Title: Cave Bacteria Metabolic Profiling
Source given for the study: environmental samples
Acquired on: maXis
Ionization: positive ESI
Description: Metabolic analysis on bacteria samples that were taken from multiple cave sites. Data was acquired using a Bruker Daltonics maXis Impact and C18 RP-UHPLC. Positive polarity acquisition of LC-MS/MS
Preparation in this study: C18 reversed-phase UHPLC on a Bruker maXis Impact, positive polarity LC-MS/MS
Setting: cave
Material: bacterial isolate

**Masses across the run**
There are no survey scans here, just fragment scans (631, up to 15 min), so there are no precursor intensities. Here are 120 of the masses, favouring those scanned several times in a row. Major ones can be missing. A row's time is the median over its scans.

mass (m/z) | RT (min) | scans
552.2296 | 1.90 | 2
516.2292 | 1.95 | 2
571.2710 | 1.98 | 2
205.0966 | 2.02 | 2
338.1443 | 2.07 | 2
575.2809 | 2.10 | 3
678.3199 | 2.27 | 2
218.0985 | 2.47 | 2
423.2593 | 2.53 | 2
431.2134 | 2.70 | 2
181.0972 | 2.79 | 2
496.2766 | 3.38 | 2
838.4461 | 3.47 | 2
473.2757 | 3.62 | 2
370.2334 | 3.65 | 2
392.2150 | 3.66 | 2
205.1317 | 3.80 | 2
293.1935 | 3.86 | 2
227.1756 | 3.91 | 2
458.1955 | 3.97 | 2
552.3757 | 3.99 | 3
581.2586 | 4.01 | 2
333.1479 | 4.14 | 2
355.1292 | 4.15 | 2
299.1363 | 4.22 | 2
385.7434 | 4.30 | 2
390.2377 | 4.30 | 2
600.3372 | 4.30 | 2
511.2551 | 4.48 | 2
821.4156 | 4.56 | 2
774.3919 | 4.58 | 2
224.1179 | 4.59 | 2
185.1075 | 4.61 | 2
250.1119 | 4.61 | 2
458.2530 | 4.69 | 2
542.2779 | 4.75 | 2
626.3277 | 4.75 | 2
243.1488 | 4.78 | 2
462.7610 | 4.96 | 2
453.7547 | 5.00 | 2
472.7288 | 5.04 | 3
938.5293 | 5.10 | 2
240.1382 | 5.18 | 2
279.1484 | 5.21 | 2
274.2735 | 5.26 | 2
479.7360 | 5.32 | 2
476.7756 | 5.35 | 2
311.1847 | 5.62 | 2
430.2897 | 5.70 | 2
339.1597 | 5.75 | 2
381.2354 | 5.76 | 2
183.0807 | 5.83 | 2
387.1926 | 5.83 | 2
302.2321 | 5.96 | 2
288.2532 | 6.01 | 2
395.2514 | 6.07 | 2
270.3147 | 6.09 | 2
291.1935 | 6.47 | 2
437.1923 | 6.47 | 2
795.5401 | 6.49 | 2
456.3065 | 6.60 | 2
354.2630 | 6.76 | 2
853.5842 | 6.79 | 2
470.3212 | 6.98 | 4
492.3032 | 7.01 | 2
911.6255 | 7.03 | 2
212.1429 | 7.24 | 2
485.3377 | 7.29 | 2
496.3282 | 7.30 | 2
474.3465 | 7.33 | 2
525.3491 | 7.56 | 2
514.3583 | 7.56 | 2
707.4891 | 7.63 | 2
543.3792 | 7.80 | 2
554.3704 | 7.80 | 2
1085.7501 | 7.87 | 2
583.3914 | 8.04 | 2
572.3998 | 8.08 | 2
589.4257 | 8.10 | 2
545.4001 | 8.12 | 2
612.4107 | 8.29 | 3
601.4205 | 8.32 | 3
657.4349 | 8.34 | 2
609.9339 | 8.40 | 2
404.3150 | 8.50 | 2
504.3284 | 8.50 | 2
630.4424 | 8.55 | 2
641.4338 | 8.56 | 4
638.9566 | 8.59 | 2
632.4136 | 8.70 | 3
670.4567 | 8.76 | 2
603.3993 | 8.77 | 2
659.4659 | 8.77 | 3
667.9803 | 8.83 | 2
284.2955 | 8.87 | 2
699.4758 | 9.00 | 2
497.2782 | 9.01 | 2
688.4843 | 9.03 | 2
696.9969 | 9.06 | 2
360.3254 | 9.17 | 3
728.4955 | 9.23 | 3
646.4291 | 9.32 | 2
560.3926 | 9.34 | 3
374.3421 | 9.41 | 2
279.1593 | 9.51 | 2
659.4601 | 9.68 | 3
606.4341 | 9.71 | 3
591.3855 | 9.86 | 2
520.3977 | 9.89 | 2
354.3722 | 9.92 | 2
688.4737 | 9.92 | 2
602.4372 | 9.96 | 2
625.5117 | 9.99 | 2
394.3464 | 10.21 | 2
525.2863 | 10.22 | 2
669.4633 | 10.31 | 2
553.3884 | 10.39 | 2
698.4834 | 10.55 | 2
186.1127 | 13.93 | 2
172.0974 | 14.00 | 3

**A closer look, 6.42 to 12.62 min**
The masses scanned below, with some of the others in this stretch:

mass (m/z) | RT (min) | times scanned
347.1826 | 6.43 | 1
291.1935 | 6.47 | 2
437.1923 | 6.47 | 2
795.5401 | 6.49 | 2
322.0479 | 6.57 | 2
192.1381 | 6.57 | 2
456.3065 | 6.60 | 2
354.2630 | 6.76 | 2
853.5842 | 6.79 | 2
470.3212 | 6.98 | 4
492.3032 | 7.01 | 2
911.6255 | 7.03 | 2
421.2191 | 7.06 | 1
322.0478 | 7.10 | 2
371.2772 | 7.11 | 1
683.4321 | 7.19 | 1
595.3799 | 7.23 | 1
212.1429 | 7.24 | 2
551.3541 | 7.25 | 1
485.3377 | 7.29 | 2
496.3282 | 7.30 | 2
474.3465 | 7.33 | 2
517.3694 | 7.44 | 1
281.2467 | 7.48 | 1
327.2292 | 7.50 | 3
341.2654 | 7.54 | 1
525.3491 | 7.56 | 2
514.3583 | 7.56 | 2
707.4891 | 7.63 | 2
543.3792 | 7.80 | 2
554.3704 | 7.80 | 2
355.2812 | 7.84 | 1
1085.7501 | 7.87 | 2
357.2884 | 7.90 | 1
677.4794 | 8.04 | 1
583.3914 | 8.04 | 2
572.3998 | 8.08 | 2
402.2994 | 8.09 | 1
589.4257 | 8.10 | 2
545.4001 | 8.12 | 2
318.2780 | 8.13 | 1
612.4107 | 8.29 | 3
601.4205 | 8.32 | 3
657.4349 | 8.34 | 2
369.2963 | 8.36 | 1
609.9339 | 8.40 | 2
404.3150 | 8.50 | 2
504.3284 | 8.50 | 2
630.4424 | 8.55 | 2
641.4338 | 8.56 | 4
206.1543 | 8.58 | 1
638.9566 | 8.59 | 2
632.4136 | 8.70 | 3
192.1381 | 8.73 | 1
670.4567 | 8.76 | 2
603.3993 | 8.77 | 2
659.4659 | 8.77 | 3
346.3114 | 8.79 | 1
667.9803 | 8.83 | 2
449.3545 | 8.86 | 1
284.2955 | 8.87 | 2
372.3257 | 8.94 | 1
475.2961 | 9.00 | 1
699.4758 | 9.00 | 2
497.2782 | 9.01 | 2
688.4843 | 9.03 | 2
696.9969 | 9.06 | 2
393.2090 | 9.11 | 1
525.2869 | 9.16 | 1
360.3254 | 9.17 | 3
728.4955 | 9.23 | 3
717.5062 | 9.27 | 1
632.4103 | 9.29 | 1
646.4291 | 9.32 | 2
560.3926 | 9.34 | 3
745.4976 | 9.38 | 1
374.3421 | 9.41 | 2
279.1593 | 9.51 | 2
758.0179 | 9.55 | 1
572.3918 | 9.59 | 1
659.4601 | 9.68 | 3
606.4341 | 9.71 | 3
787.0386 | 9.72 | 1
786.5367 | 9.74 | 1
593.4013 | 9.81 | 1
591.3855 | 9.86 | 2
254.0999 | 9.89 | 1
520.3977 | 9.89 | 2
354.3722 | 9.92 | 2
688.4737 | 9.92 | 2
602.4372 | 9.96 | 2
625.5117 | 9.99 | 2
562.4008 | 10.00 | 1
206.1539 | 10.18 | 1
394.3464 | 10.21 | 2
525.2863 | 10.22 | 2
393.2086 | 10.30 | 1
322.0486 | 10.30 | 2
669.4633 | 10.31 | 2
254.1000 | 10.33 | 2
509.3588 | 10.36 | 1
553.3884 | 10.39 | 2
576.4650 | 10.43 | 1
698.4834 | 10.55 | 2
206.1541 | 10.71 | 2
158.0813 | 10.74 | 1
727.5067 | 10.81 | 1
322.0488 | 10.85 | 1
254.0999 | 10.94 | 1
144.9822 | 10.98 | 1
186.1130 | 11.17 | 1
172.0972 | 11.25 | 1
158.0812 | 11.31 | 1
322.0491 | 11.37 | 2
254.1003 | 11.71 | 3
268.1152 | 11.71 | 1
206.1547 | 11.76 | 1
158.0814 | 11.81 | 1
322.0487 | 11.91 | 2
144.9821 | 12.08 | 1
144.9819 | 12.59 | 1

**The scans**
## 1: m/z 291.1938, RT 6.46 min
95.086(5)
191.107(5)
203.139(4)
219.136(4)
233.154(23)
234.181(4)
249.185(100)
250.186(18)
Losses from the precursor: C2H2O to 249.185. The ion is C18H27O3+. A better scan would help confirm this.

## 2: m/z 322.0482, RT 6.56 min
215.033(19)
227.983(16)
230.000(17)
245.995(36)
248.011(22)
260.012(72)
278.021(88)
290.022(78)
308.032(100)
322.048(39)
Losses from the precursor: CH4O to 290.022. Ranked ion formulas (unconfirmed): C13H12N3O5S+, score 0.52. Top candidate: [M+H]+ of C13H11N3O5S. Assuming C13H12N3O5S+: peaks explained: 308.032 C12H10N3O5S+, 278.021 C11H8N3O4S+.

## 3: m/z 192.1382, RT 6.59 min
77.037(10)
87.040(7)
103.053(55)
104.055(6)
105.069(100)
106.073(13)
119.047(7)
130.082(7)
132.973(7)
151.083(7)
Fragment formulas: 105.069 C8H9+, 103.053 C8H7+, 77.037 C6H5+. The ion is C12H18NO+.

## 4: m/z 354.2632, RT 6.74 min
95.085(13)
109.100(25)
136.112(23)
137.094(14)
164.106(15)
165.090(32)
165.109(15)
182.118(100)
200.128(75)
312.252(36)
Assigned ions: 312.252 C18H34NO3+, 200.128 C10H18NO3+, 182.118 C10H16NO2+. The ion is C20H36NO4+.

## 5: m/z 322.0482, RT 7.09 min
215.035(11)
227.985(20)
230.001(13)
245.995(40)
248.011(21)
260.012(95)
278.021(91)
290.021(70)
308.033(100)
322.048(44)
Losses from the precursor: CH4O to 290.021. Ranked ion formulas (unconfirmed): C14H13NO6P+, score 0.30; C15H13ClNO5+, score 0.16.

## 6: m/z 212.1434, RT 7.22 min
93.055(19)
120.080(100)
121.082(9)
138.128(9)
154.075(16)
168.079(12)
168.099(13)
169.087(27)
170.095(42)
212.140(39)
Losses from the precursor: C3H6 to 170.095. Assigned product ions: 170.095 C12H12N+, 120.080 C8H10N+. Likely formula C15H17N ([M+H]+, ion C15H18N+).

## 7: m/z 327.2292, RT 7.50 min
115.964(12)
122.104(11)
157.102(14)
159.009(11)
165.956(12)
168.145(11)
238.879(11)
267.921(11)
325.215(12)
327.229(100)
The ion is C20H32NaO2+. This ion alone may not settle the call.

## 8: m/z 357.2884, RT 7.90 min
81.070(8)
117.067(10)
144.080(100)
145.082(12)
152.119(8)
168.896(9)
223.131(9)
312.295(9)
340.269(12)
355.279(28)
Assigned ions: 144.080 C10H10N+, 81.070 C6H9+. [M+H]+ of C23H36N2O; a weak lead is tryptamine-C13:0, CCCCCCCCCCCCC(=O)NCCc1c[nH]c2ccccc12 or something close to it. Class: Indoles and derivatives.
Ranked candidates for C23H36N2O [M+H]+: tryptamine-C13:0, CCCCCCCCCCCCC(=O)NCCc1c[nH]c2ccccc12: 31%; none of these: 69%

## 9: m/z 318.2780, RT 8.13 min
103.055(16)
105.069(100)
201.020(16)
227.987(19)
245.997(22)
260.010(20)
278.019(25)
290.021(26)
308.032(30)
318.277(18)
Fragment formulas: 105.069 C8H9+, 103.055 C8H7+. Tentative composition C21H36NO+. Much of the strong signal is not assigned to this ion.

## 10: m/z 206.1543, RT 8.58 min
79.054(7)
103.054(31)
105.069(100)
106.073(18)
The ion is C13H20NO+.

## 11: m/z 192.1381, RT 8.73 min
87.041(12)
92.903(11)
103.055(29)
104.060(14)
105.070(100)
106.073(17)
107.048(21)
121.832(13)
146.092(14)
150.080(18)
Assigned ions: 107.048 C7H7O+, 105.070 C8H9+, 103.055 C8H7+. The ion is C12H18NO+.

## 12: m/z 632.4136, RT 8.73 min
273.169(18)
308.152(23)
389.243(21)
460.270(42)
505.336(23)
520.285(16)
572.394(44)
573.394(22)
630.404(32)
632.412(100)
Losses from the precursor: C2H4O2 to 572.394. Tentative composition C34H59NNaO8+. A better scan would help confirm this.

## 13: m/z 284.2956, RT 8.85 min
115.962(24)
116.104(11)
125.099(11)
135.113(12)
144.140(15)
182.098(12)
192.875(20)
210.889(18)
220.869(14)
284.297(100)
Tentative composition C18H38NO+. A better scan would help confirm this. Much of the strong signal is not assigned to this ion.

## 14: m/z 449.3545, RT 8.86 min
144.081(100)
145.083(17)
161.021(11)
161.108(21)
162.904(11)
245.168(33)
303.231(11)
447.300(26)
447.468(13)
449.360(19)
Unknown.

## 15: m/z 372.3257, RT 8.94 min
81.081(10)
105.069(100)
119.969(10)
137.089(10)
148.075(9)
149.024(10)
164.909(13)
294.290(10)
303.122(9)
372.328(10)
Ranked ion formulas (unconfirmed): C25H42NO+, score 0.56. Top candidate: [M+H]+ of C25H41NO. Assuming C25H42NO+: fragments: 148.075 C9H10NO+, 105.069 C8H9+.

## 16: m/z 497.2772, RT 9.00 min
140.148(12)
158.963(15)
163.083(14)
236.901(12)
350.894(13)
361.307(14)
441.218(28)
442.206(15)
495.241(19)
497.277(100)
Losses from the precursor: C4H8 to 441.218. Tentative composition C28H43NaO4P+. This ion alone may not settle the call.

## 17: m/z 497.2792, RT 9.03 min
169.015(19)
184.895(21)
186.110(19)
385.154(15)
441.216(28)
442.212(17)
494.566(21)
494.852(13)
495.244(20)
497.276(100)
Losses from the precursor: C4H8 to 441.216. Tentative composition C28H43NaO4P+. This ion alone may not settle the call. Much of the strong signal is not assigned to this ion.

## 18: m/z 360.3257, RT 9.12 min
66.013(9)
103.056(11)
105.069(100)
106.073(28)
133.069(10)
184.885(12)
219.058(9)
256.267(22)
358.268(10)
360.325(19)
Assigned ions: 105.069 C8H9+, 103.056 C8H7+. The ion is C24H42NO+.

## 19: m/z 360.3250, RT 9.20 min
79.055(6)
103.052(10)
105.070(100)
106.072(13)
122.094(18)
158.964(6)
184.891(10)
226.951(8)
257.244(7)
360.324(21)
Fragments: 105.070 C8H9+, 79.055 C6H7+. The ion is C24H42NO+.

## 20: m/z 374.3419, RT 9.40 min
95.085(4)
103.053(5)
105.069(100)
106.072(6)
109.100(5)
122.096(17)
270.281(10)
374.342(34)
Assigned ions: 270.281 C17H36NO+, 122.096 C8H12N+, 105.069 C8H9+, 103.053 C8H7+. Likely formula C25H43NO ([M+H]+, ion C25H44NO+).

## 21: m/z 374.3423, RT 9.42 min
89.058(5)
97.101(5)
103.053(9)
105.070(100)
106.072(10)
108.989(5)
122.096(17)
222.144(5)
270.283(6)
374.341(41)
Peaks explained: 122.096 C8H12N+, 105.070 C8H9+. Likely formula C25H43NO ([M+H]+, ion C25H44NO+). Class: Fatty Acyls.

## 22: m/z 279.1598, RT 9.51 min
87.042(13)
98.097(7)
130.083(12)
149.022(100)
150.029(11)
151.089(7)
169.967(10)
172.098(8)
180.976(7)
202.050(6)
Peaks explained: 149.022 C8H5O3+, 87.042 C4H7O2+. The ion is C16H23O4+. Class: Benzene and substituted derivatives.
Ranked candidates for C16H22O4 [M+H]+: Diisobutyl phthalate, CC(C)COC(=O)c1ccccc1C(=O)OCC(C)C: 10%; Octyl hydrogen phthalate, CCCCCCCCOC(=O)c1ccccc1C(=O)O: 5%; Dibutyl phthalate, CCCCOC(=O)c1ccccc1C(=O)OCCCC: 3%; none of these: 82%

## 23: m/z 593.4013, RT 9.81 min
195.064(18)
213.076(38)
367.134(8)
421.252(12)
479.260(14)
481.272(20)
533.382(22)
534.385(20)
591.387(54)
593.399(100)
Losses from the precursor: C2H4O2 to 533.382. Assigned product ions: 481.272 C24H42NaO8+, 479.260 C24H40NaO8+, 421.252 C22H38NaO6+, 367.134 C16H24NaO8+. The ion is C32H58NaO8+.

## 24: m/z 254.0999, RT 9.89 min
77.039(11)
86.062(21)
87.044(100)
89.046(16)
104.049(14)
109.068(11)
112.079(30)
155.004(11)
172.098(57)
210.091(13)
Small ions: 87.044 C4H7O2+, 86.062 C4H8NO+. Ranked ion formulas (unconfirmed): C12H16NO5+, score 0.13.

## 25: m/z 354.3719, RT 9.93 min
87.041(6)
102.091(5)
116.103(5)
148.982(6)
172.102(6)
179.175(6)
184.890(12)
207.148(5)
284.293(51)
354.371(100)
Fragment formulas: 284.293 C18H38NO+, 102.091 C5H12NO+. [M+H]+ of C23H47NO; a weak lead is amylamine-C18:0, CCCCCCCCCCCCCCCCCC(=O)NCCCCC or something close to it.

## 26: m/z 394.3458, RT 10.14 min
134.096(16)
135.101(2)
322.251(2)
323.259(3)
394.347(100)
Assigned ions: 322.251 C23H32N+, 134.096 C9H12N+. [M+H]+ of C28H43N, probably DODPA, CC(C)(C)CC(C)(C)c1ccc(Nc2ccc(C(C)(C)CC(C)(C)C)cc2)cc1. Class: Benzene and substituted derivatives.
Ranked candidates for C28H43N [M+H]+: DODPA, CC(C)(C)CC(C)(C)c1ccc(Nc2ccc(C(C)(C)CC(C)(C)C)cc2)cc1: 71%; CCCCCC(C)(C)c1ccc(Nc2ccc(C(C)(C)CCCCC)cc2)cc1: 12%; CCC(C)(C)C(C)(C)c1ccc(Nc2ccc(C(C)(C)C(C)(C)CC)cc2)cc1: 4%; none of these: 13%

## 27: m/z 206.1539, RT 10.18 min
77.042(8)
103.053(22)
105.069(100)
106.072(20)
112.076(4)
The ion is C13H20NO+. A better scan would help confirm this.

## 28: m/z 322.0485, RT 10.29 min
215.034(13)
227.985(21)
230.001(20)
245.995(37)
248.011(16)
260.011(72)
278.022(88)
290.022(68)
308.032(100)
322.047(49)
Losses from the precursor: CH4O to 290.022. Ranked ion formulas (unconfirmed): C13H12N3O5S+, score 0.60. Top candidate: [M+H]+ of C13H11N3O5S. Assuming C13H12N3O5S+: peaks explained: 308.032 C12H10N3O5S+, 278.022 C11H8N3O4S+.

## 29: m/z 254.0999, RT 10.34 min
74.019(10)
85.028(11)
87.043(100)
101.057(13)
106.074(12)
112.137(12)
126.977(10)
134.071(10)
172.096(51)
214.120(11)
Tentative composition C10H17NNaO5+.
Ranked candidates for C10H17NO5 [M+Na]+: 2-[acetyl(2-acetyloxyethyl)amino]ethyl acetate, CC(=O)OCCN(CCOC(C)=O)C(C)=O: 38%; none of these: 62%

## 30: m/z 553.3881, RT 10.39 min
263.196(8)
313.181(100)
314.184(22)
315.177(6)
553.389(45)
Likely formula C30H58O5S ([M+Na]+, ion C30H58NaO5S+).
Ranked candidates for C30H58O5S [M+Na]+: Didodecyl 3,3'-sulphinylbispropionate, CCCCCCCCCCCCOC(=O)CC[S+]([O-])CCC(=O)OCCCCCCCCCCCC: 37%; none of these: 63%

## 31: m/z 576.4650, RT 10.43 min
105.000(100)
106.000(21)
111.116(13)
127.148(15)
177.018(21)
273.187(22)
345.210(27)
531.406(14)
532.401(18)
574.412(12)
Losses from the precursor: C2H7N to 531.406. Assigned ions: 532.401 C29H58NO5S+, 127.148 C9H19+, 105.000 C3H5O2S+. Tentative composition C32H66NO5S+.

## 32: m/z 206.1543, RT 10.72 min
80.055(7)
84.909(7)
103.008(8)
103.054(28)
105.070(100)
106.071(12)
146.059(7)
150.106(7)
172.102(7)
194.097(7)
Tentative composition C13H20NO+. A better scan would help confirm this.

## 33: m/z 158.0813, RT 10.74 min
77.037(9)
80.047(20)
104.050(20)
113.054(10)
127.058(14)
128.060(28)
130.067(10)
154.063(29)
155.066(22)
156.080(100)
Losses from the precursor: 3 H2O to 104.050. Tentative composition C7H12NO3+. A better scan would help confirm this. Much of the strong signal is not assigned to this ion.

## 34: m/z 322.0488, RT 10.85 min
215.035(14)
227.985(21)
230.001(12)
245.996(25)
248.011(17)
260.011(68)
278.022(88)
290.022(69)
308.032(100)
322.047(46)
Losses from the precursor: CH4O to 290.022. Ranked ion formulas (unconfirmed): C13H12N3O5S+, score 0.64. Top candidate: [M+H]+ of C13H11N3O5S. Assuming C13H12N3O5S+: assigned ions: 308.032 C12H10N3O5S+, 290.022 C12H8N3O4S+, 278.022 C11H8N3O4S+, 260.011 C11H6N3O3S+, 248.011 C10H6N3O3S+, 215.035 C12H7O4+.

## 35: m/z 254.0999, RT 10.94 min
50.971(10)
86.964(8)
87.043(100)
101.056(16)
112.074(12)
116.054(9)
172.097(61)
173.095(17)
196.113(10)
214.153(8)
[M+Na]+ of C10H17NO5; best candidate, uncertain: 2-[acetyl(2-acetyloxyethyl)amino]ethyl acetate, CC(=O)OCCN(CCOC(C)=O)C(C)=O. A better scan would help confirm this.
Ranked candidates for C10H17NO5 [M+Na]+: 2-[acetyl(2-acetyloxyethyl)amino]ethyl acetate, CC(=O)OCCN(CCOC(C)=O)C(C)=O: 59%; none of these: 41%

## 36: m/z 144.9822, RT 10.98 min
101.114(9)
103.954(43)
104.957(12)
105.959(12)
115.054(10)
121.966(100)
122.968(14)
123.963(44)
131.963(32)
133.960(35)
Reads as inorganic or metal-containing ion.

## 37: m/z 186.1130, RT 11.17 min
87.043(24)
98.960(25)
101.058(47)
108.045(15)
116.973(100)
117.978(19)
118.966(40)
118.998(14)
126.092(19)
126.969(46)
Losses from the precursor: C2H4O2 to 126.092. Fragments: 126.092 C7H12NO+, 108.045 C6H6NO+, 87.043 C4H7O2+. Tentative composition C9H16NO3+. Much of the strong signal is not assigned to this ion.

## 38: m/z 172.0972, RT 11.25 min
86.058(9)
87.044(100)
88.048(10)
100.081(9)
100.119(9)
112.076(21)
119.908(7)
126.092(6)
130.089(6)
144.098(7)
Losses from the precursor: C2H4O2 to 112.076. Tentative composition C8H14NO3+. A better scan would help confirm this.

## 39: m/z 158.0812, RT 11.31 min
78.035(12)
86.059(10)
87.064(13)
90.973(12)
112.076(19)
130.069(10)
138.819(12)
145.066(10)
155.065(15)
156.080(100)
Losses from the precursor: CH2O2 to 112.076. Assigned ions: 112.076 C6H10NO+, 86.059 C4H8NO+, 78.035 C5H4N+. The ion is C7H12NO3+. Much of the strong signal is not assigned to this ion.

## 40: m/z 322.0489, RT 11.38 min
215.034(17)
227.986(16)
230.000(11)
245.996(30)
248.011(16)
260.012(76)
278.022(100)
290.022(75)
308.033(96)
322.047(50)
Losses from the precursor: CH4O to 290.022. Ranked ion formulas (unconfirmed): C13H12N3O5S+, score 0.53. Top candidate: [M+H]+ of C13H11N3O5S. Assuming C13H12N3O5S+: fragments: 308.033 C12H10N3O5S+, 290.022 C12H8N3O4S+, 278.022 C11H8N3O4S+, 260.012 C11H6N3O3S+.

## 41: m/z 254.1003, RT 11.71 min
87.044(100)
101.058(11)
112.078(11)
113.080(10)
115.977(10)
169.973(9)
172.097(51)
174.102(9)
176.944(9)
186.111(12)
[M+Na]+ of C10H17NO5; best candidate, uncertain: 2-[acetyl(2-acetyloxyethyl)amino]ethyl acetate, CC(=O)OCCN(CCOC(C)=O)C(C)=O. A better scan would help confirm this.
Ranked candidates for C10H17NO5 [M+Na]+: 2-[acetyl(2-acetyloxyethyl)amino]ethyl acetate, CC(=O)OCCN(CCOC(C)=O)C(C)=O: 59%; none of these: 41%

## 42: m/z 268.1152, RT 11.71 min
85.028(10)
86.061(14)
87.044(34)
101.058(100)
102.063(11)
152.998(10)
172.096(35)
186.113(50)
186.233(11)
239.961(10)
Small ions: 87.044 C4H7O2+, 86.061 C4H8NO+. Ranked ion formulas (unconfirmed): C13H18NO5+, score 0.24.

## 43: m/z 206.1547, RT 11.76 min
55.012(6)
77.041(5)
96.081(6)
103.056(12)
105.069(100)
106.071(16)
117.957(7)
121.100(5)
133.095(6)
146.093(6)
Ranked ion formulas (unconfirmed): C13H20NO+, score 0.51. Top candidate: [M+H]+ of C13H19NO. Assuming C13H20NO+: fragment formulas: 105.069 C8H9+, 103.056 C8H7+, 96.081 C6H10N+.

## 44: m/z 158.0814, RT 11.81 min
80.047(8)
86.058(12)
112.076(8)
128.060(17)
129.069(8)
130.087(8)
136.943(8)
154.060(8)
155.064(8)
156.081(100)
The ion is C7H12NO3+. A better scan would help confirm this. Much of the strong signal is not assigned to this ion.

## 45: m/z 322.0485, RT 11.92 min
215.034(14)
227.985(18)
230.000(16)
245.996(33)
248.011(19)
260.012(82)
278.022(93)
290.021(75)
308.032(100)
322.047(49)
Losses from the precursor: CH4O to 290.021. Ranked ion formulas (unconfirmed): C13H12N3O5S+, score 0.62. Top candidate: [M+H]+ of C13H11N3O5S. Assuming C13H12N3O5S+: fragments: 308.032 C12H10N3O5S+, 290.021 C12H8N3O4S+, 278.022 C11H8N3O4S+, 260.012 C11H6N3O3S+, 248.011 C10H6N3O3S+, 215.034 C12H7O4+.

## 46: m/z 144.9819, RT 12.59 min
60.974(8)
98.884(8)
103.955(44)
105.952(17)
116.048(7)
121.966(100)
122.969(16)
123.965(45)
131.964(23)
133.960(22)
Reads as inorganic or metal-containing ion.

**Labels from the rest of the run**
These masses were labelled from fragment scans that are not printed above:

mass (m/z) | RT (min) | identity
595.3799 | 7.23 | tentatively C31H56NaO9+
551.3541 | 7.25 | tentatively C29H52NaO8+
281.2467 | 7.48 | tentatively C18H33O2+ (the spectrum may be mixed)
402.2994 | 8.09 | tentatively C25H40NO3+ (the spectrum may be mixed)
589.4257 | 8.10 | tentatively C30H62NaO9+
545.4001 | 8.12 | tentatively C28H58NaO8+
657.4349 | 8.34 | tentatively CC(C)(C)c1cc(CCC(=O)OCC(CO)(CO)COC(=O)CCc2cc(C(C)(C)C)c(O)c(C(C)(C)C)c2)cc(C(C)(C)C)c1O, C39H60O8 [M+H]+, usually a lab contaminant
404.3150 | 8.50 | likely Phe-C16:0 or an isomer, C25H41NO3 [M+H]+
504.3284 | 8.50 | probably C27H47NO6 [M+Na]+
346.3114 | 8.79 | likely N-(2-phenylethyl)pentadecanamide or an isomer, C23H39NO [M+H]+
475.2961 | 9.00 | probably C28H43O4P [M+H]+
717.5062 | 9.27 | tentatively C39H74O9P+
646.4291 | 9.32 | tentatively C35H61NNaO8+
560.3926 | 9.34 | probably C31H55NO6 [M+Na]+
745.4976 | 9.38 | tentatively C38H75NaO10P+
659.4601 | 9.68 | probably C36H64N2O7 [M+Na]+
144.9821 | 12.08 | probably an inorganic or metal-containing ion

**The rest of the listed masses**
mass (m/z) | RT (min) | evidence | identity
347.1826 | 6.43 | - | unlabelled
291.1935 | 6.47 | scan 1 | probably C18H27O3+
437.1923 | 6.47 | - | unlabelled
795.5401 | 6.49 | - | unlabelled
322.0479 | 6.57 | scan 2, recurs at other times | unlabelled (perhaps background, or a peak's tail)
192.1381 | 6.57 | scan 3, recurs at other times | C12H18NO+ (perhaps background, or a peak's tail)
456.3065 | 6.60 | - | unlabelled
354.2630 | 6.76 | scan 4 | C20H36NO4+
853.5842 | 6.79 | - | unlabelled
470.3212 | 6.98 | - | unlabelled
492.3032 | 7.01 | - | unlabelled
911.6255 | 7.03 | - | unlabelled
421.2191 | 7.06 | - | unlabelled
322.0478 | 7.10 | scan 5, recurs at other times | unlabelled (perhaps background, or a peak's tail)
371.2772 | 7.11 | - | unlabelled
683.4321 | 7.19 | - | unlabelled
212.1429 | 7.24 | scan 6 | probably C15H17N [M+H]+
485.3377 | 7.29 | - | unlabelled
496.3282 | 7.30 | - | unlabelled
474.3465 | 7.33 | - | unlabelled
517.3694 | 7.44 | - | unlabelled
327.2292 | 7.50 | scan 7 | probably C20H32NaO2+
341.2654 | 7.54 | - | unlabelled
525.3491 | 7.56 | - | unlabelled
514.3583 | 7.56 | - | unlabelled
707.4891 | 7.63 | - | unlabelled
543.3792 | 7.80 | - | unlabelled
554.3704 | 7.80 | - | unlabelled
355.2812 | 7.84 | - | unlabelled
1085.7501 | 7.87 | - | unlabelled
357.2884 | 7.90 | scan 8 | tentatively tryptamine-C13:0 or an isomer, C23H36N2O [M+H]+
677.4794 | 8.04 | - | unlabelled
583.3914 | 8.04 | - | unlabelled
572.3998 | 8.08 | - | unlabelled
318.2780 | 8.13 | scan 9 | tentatively C21H36NO+ (the spectrum may be mixed)
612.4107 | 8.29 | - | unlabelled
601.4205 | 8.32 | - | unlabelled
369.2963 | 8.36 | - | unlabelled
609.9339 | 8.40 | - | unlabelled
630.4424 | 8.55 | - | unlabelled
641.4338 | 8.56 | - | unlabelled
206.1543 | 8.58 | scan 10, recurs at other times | C13H20NO+ (perhaps background, or a peak's tail)
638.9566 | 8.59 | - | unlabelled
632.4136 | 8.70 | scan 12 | tentatively C34H59NNaO8+
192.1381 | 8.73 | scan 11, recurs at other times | C12H18NO+ (perhaps background, or a peak's tail)
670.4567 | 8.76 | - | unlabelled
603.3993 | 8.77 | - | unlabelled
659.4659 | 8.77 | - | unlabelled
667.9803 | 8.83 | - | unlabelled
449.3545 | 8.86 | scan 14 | unlabelled
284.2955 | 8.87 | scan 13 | tentatively C18H38NO+ (the spectrum may be mixed)
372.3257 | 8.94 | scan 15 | unlabelled
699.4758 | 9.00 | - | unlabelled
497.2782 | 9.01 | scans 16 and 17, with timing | probably [M+Na]+ of the molecule that gives 475.2961 (C28H43O4P)
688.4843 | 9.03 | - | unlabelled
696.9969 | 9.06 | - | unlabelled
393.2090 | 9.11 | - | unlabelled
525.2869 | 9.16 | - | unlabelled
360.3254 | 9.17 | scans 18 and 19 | C24H42NO+
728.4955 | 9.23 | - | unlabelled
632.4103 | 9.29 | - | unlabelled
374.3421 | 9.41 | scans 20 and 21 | probably C25H43NO [M+H]+
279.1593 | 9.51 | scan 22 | C16H23O4+
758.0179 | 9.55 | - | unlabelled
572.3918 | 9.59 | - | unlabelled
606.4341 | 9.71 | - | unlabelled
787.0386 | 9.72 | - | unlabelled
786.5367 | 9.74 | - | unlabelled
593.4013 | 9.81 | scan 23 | C32H58NaO8+
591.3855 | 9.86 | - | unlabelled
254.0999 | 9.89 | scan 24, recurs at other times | unlabelled (perhaps background, or a peak's tail)
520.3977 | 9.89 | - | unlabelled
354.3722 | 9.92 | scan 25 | tentatively amylamine-C18:0 or an isomer, C23H47NO [M+H]+
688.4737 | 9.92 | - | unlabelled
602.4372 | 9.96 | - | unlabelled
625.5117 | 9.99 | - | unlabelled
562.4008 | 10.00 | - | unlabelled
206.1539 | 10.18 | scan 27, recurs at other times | probably C13H20NO+ (perhaps background, or a peak's tail)
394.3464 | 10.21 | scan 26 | likely DODPA, C28H43N [M+H]+, usually a lab contaminant
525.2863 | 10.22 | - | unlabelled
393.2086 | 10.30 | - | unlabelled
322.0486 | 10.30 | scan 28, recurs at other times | unlabelled (perhaps background, or a peak's tail)
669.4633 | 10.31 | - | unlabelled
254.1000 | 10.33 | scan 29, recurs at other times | tentatively C10H17NNaO5+ (perhaps background, or a peak's tail)
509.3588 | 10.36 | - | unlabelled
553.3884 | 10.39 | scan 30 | probably C30H58O5S [M+Na]+
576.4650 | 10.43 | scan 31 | tentatively C32H66NO5S+
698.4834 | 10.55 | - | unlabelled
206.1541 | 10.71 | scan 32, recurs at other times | tentatively C13H20NO+ (perhaps background, or a peak's tail)
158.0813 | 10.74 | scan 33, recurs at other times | tentatively C7H12NO3+ (the spectrum may be mixed) (perhaps background, or a peak's tail)
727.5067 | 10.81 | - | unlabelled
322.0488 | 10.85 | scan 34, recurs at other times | unlabelled (perhaps background, or a peak's tail)
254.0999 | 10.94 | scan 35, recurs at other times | tentatively 2-[acetyl(2-acetyloxyethyl)amino]ethyl acetate, C10H17NO5 [M+Na]+, usually a lab contaminant (perhaps background, or a peak's tail)
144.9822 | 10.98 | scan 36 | probably an inorganic or metal-containing ion
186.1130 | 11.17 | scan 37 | tentatively C9H16NO3+ (the spectrum may be mixed)
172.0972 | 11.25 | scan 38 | tentatively C8H14NO3+
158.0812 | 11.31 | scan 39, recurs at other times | probably C7H12NO3+ (the spectrum may be mixed) (perhaps background, or a peak's tail)
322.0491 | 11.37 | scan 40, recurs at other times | unlabelled (perhaps background, or a peak's tail)
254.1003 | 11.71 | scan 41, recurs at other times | tentatively 2-[acetyl(2-acetyloxyethyl)amino]ethyl acetate, C10H17NO5 [M+Na]+, usually a lab contaminant (perhaps background, or a peak's tail)
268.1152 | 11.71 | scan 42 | unlabelled
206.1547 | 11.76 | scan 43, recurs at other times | unlabelled (perhaps background, or a peak's tail)
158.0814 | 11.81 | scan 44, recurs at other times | probably C7H12NO3+ (the spectrum may be mixed) (perhaps background, or a peak's tail)
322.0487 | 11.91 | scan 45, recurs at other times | unlabelled (perhaps background, or a peak's tail)
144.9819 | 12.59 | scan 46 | probably an inorganic or metal-containing ion

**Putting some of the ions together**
- At 9.00 min, 2 masses probably come from one molecule, C28H43O4P: 475.2961 [M+H]+ and 497.2782 [M+Na]+.